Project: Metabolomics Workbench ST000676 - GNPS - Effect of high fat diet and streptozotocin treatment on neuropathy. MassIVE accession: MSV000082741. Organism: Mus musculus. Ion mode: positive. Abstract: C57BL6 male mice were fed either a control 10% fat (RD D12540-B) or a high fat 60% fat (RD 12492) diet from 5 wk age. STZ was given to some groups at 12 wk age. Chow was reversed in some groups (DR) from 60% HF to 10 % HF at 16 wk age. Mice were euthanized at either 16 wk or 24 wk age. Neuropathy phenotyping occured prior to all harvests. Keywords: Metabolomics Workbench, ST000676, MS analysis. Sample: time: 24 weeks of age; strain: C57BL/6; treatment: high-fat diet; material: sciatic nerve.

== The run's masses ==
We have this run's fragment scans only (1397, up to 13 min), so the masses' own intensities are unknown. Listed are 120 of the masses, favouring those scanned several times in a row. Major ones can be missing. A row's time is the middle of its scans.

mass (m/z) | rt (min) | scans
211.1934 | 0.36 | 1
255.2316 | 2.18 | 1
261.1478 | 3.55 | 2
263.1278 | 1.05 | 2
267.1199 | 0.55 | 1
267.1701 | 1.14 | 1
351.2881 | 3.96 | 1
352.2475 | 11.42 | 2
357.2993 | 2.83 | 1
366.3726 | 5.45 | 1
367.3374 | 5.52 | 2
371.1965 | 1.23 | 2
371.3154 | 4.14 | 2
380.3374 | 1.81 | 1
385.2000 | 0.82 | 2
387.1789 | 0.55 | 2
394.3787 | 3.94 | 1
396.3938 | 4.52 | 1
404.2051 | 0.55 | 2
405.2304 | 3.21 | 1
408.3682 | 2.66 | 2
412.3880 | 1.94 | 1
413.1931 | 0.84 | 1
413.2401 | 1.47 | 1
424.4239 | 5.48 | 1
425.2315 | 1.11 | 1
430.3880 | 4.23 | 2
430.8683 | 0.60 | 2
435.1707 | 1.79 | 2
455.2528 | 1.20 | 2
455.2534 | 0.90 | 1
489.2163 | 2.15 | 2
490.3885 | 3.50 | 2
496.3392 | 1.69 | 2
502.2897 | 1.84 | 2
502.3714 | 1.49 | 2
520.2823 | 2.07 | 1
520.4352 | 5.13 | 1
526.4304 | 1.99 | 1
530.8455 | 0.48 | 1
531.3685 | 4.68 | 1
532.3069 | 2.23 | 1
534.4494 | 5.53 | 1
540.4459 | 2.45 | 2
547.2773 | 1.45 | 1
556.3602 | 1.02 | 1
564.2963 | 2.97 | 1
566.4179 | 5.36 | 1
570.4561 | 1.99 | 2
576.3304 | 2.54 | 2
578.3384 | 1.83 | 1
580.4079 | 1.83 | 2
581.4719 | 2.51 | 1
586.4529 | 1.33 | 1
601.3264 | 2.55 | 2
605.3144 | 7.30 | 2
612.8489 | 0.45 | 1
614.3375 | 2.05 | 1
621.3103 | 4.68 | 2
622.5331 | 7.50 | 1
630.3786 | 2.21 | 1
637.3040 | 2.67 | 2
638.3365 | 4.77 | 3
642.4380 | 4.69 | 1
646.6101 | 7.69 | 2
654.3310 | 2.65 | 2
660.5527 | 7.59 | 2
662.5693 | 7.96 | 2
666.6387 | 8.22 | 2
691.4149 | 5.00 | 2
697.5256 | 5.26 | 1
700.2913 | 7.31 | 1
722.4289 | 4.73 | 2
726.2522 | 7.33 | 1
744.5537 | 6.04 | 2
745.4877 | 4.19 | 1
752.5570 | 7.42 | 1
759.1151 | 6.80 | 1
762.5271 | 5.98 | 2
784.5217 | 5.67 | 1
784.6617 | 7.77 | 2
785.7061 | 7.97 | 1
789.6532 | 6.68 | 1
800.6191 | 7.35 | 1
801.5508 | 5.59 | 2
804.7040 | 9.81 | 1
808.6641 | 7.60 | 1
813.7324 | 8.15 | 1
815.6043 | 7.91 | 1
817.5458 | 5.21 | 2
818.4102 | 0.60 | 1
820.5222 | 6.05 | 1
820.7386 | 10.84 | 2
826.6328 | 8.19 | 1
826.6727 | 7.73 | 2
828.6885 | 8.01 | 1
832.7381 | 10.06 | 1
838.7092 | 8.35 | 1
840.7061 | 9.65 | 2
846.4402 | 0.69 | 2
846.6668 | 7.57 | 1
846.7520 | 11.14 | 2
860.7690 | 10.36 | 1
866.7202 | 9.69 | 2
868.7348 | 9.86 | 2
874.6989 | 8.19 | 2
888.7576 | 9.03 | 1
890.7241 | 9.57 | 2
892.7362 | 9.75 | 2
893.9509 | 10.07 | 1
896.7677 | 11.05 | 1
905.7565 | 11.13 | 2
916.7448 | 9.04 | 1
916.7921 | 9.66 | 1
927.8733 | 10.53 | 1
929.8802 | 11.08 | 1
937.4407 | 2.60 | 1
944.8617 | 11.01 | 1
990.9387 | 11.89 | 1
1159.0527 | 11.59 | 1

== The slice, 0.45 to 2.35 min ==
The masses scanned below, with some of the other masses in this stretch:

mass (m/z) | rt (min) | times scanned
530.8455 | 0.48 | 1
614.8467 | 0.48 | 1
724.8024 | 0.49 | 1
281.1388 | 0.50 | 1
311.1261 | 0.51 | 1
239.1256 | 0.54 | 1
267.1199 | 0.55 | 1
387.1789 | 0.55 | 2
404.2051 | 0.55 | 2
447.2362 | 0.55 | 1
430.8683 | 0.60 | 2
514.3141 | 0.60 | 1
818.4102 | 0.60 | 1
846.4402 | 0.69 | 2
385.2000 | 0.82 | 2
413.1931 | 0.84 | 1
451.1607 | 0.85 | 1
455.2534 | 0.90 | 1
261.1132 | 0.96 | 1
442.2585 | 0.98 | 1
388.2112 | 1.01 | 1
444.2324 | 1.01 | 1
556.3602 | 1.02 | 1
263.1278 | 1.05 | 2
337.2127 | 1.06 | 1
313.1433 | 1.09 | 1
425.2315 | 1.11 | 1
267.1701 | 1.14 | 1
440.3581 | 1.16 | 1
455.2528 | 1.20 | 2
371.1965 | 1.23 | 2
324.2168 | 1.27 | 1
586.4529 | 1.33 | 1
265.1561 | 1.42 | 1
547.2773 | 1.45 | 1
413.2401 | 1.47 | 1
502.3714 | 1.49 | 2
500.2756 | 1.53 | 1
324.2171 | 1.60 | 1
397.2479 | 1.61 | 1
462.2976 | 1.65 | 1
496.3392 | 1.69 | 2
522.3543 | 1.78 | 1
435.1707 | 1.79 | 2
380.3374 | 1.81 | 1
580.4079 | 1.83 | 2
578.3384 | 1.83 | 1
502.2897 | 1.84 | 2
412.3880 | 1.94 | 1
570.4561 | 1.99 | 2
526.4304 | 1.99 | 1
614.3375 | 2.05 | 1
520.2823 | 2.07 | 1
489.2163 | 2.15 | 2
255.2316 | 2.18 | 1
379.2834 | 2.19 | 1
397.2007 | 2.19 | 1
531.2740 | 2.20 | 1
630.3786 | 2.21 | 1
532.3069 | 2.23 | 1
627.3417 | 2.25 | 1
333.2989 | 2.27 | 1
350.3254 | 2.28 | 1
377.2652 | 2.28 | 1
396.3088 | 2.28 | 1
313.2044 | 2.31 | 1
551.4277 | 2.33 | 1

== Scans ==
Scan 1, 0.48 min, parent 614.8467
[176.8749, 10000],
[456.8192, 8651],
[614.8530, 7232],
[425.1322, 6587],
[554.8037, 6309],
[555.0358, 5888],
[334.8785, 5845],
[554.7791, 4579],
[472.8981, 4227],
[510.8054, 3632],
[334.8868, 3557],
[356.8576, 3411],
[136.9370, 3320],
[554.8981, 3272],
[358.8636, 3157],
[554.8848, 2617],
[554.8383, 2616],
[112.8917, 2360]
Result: Likely inorganic or metal-containing ion. (p = 0.65)

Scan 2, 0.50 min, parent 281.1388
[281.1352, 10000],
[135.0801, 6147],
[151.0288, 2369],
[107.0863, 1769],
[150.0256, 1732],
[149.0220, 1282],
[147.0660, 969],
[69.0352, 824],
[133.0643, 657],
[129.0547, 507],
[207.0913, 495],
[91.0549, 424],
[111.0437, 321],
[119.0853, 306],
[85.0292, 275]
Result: Fragments with one fitting formula: 129.0547 C6H9O3+, 107.0863 C8H11+, 91.0549 C7H7+. Formula candidates: C16H17N4O+, score 0.32.

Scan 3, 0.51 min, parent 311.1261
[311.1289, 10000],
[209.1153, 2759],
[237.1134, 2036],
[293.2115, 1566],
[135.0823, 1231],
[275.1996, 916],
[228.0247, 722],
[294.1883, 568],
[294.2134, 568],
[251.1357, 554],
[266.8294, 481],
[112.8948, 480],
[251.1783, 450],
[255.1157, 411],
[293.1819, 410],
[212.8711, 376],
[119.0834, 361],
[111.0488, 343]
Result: Tentative composition C19H19O4+. This spectrum alone may not be enough to confirm it.

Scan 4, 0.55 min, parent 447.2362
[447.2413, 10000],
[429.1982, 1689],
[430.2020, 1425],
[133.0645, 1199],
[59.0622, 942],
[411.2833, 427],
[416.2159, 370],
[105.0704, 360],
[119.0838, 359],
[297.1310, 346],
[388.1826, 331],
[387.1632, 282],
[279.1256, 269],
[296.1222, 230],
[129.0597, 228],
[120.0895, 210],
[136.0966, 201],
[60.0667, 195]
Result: Fragments with one fitting formula: 136.0966 C5H14NO3+, 105.0704 C8H9+.

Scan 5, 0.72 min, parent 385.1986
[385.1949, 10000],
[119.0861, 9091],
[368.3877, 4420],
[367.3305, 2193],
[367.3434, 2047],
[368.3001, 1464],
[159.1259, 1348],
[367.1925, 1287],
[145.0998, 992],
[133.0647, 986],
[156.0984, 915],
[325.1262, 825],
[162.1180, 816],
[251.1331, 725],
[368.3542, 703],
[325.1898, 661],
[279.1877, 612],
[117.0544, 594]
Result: Fragments with one fitting formula: 119.0861 C9H11+, 117.0544 C5H9O3+.

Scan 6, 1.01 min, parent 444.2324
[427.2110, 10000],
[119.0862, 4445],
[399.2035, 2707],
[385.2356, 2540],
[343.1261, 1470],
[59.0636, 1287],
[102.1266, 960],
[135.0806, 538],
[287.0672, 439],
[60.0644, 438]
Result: Fragments with one fitting formula: 135.0806 C9H11O+, 119.0862 C9H11+.

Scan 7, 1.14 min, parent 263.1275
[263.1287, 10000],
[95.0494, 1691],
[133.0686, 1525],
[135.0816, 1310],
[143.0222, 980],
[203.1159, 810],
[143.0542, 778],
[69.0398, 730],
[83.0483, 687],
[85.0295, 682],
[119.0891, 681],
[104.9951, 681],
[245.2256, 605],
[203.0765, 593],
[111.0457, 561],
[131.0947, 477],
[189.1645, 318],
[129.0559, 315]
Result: The ion is C15H19O4+.

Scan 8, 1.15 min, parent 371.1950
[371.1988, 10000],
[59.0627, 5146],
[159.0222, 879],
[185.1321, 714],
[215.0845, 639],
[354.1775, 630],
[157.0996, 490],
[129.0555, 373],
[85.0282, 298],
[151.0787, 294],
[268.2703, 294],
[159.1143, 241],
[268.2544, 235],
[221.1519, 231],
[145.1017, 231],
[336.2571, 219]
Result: Fragments with one fitting formula: 129.0555 C6H9O3+, 85.0282 C4H5O2+.

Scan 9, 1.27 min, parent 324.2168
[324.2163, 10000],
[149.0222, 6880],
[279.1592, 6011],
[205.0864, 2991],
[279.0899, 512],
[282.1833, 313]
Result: The ion is C18H30NO4+. This scan alone may not settle the call.

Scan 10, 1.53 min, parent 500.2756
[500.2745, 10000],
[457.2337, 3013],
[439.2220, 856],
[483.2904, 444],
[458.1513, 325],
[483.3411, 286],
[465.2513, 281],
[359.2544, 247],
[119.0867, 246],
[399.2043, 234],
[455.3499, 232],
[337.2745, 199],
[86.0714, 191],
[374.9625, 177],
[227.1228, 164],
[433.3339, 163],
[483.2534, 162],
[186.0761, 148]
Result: Tentative composition C28H34N7O2+. (p = 0.54).
Peak assignments:
  86.0714 C3H8N3+
  439.2220 C26H27N6O+
  457.2337 C26H29N6O2+
  500.2745 C28H34N7O2+ (precursor)

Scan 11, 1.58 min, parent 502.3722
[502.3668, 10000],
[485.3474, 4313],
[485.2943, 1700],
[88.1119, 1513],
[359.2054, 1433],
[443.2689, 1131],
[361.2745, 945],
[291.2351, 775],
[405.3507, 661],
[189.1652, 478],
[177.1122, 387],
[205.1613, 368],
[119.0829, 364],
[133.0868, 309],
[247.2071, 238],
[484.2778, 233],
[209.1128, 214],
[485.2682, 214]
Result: Mass differences fit NH3 to 485.3474. Fragments with one fitting formula: 133.0868 C6H13O3+, 88.1119 C5H14N+.

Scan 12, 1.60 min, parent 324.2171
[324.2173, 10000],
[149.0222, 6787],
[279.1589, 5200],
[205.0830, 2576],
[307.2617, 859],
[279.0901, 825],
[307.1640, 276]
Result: The ion is C18H30NO4+. This scan alone may not settle the call.

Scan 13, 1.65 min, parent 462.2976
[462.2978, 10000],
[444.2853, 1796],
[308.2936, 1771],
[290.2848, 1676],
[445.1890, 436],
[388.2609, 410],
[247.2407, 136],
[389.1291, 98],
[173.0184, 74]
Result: C23H45NO6P+ fits the precursor's mass; [M+H]+ of C23H44NO6P. Structure not assigned.
Peak assignments:
  247.2407 C18H31+
  290.2848 C20H36N+
  308.2936 C20H38NO+
  388.2609 C20H39NO4P+
  444.2853 C23H43NO5P+
  462.2978 C23H45NO6P+ (precursor)

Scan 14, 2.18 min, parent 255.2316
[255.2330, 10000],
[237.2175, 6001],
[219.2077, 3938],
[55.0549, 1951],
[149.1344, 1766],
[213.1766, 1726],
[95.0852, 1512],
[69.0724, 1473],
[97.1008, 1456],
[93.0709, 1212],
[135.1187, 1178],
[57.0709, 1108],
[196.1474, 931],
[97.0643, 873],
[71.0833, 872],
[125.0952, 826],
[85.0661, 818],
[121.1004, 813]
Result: The ion is C16H31O2+.

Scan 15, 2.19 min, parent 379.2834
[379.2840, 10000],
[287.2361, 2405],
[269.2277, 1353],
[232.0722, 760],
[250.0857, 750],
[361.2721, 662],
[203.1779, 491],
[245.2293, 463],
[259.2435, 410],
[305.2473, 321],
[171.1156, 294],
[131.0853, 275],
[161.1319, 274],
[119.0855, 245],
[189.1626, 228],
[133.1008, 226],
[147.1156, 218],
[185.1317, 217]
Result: A weak lead: MG 20:4, C23H38O4, [M+H]+. (p = 0.62).
Peak assignments:
  119.0855 C9H11+
  131.0853 C10H11+
  133.1008 C10H13+
  161.1319 C12H17+
  185.1317 C14H17+
  189.1626 C14H21+
  269.2277 C20H29+
  287.2361 C20H31O+
  305.2473 C20H33O2+
  361.2721 C23H37O3+
  379.2840 C23H39O4+ (precursor)

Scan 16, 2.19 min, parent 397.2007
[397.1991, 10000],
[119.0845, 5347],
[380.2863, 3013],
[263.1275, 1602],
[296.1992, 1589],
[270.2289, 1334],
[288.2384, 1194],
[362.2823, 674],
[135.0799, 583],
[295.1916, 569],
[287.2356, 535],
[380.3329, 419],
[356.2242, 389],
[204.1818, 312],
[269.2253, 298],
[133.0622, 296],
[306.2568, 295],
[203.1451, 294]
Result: Tentative composition C24H29O5+.

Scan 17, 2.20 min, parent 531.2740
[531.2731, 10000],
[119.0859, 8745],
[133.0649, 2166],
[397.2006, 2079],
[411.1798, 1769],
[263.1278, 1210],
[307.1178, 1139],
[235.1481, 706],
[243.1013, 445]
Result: Tentative composition C33H39O6+. This ion alone may not settle the call. (p = 0.77).
Peak assignments:
  119.0859 C9H11+
  133.0649 C9H9O+
  235.1481 C18H19+
  243.1013 C15H15O3+
  263.1278 C15H19O4+
  307.1178 C16H19O6+
  397.2006 C24H29O5+
  411.1798 C24H27O6+
  531.2731 C33H39O6+ (precursor)

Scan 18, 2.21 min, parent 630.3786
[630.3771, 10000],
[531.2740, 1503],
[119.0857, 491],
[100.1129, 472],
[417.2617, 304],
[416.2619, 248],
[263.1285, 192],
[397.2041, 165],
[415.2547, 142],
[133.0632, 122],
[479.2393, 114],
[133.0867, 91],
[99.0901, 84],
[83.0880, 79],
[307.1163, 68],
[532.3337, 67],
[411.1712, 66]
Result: Fragments with one fitting formula: 133.0867 C6H13O3+, 119.0857 C9H11+, 100.1129 C6H14N+.

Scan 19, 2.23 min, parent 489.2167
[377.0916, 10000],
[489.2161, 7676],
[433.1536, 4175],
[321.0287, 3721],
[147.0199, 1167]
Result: Tentative composition C23H39O7P2+. This ion alone may not settle the call. (p = 0.61).
Peak assignments:
  147.0199 C5H8O3P+
  321.0287 C11H15O7P2+
  377.0916 C15H23O7P2+
  433.1536 C19H31O7P2+
  489.2161 C23H39O7P2+ (precursor)

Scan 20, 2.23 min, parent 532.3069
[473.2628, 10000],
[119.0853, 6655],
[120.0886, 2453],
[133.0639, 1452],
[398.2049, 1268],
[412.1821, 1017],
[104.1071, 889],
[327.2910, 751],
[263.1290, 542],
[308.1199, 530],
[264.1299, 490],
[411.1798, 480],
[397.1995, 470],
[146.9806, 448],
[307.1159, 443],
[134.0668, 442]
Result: Fragments with one fitting formula: 119.0853 C9H11+, 104.1071 C5H14NO+.

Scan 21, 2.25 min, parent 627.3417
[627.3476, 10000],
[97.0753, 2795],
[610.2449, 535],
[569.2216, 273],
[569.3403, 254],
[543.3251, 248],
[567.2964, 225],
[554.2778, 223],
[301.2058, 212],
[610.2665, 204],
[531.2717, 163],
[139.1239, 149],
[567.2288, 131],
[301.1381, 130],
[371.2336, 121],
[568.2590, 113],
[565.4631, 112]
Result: Fragments with one fitting formula: 139.1239 C8H15N2+, 97.0753 C5H9N2+.

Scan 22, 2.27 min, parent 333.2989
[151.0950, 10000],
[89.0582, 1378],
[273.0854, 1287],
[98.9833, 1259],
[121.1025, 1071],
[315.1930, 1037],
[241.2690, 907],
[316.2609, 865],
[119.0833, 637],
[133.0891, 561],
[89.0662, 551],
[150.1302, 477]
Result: The ion is C19H41O4+. This ion alone may not settle the call.

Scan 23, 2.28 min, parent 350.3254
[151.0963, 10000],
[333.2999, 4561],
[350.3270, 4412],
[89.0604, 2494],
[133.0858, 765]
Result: [M+NH4]+ of C19H40O4; a weak lead is 2-[2-(2-tridecoxyethoxy)ethoxy]ethanol, CCCCCCCCCCCCCOCCOCCOCCO or something close to it. (p = 0.51).
Peak assignments:
  151.0963 C6H15O4+
  333.2999 C19H41O4+
  350.3270 C19H44NO4+ (precursor)

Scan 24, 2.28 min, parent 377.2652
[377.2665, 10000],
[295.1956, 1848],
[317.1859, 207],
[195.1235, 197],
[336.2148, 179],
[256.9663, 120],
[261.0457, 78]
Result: Elutes with scan 23, and the two masses fit one molecule, C19H40O4, as [M+NH4]+ there and [M+2Na-H]+ here. From this scan alone: The ion is C21H38NaO4+. This ion alone may not settle the call.

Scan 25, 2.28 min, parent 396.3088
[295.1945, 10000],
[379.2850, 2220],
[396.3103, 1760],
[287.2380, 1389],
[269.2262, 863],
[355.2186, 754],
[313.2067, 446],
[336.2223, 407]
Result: The ion is C23H42NO4+. Some main peaks are unassigned, so the spectrum may be mixed.

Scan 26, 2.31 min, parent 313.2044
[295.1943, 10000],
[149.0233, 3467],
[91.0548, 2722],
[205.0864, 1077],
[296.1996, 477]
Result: Mass differences fit H2O to 295.1943. Fragments with one fitting formula: 91.0548 C7H7+. Often a marker: 91.0548 (benzyl or tropylium); isomers are possible.

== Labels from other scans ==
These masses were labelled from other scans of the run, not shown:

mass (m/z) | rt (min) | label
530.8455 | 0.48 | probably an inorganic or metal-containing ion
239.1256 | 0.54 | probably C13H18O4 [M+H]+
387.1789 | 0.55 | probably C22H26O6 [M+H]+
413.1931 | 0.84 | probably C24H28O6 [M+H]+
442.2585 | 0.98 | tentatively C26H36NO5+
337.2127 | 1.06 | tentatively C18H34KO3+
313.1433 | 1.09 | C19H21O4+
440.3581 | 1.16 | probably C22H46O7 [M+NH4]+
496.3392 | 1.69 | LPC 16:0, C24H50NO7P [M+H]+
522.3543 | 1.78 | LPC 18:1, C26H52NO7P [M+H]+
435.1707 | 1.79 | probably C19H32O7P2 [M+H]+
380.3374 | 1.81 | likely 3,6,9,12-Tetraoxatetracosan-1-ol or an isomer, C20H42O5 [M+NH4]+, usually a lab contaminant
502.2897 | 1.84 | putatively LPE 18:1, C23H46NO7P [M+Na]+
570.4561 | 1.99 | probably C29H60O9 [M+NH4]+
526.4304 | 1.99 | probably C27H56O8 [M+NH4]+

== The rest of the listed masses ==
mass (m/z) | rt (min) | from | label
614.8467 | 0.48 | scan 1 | probably an inorganic or metal-containing ion
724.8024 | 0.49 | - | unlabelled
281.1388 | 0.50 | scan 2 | unlabelled
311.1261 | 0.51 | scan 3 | tentatively C19H19O4+
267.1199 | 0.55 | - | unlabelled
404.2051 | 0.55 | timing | probably [M+NH4]+ of the molecule that gives 387.1789 (C22H26O6)
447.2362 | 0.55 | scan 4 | unlabelled
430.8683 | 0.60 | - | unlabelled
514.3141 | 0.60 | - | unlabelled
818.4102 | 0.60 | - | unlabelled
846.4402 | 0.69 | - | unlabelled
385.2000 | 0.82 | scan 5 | unlabelled
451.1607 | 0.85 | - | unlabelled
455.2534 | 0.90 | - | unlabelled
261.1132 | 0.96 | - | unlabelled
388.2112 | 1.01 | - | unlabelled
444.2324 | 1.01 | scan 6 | unlabelled
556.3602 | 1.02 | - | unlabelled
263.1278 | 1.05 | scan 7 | probably C15H19O4+
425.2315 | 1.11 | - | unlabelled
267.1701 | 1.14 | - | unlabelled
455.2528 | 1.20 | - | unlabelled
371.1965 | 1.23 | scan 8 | unlabelled
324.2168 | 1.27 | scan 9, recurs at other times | probably C18H30NO4+ (perhaps background, or a peak's tail)
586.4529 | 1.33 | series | likely an ethoxylated polymer, in a series 44.026 Da apart in neutral mass
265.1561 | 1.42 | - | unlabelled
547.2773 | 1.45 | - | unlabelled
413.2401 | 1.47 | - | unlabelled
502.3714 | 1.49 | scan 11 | unlabelled
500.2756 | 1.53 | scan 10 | tentatively C28H34N7O2+
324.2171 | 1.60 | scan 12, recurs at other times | probably C18H30NO4+ (perhaps background, or a peak's tail)
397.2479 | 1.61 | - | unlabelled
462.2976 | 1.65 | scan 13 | probably C23H44NO6P [M+H]+
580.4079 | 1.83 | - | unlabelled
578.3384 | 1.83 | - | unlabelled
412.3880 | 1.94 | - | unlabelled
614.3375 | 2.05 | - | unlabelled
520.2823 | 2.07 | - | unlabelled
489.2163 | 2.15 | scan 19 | tentatively C23H39O7P2+
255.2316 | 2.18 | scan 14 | probably C16H31O2+
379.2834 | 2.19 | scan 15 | tentatively MG 20:4, C23H38O4 [M+H]+
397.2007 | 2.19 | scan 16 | tentatively C24H29O5+
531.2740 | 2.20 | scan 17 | tentatively C33H39O6+
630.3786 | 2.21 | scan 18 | unlabelled
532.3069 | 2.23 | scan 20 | unlabelled
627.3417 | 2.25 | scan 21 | unlabelled
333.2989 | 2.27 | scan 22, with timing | probably [M+H]+ of the molecule that gives 350.3254 (tentatively 2-[2-(2-tridecoxyethoxy)ethoxy]ethanol or an isomer), usually a lab contaminant
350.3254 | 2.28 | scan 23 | tentatively 2-[2-(2-tridecoxyethoxy)ethoxy]ethanol or an isomer, C19H40O4 [M+NH4]+, usually a lab contaminant
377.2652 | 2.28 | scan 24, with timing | probably C21H38NaO4+, though it may just be [M+2Na-H]+ of the molecule that gives 350.3254 (tentatively 2-[2-(2-tridecoxyethoxy)ethoxy]ethanol or an isomer), usually a lab contaminant
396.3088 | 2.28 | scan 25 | probably C23H42NO4+ (the spectrum may be mixed)
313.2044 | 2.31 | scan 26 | unlabelled
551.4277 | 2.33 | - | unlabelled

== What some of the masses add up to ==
- At 0.55 min, 2 masses probably come from one molecule, C22H26O6: 387.1789 [M+H]+ and 404.2051 [M+NH4]+.
- At 2.28 min, 2 masses probably come from one molecule, tentatively 2-[2-(2-tridecoxyethoxy)ethoxy]ethanol or an isomer (C19H40O4), usually a lab contaminant: 350.3254 [M+NH4]+ and 333.2989 [M+H]+.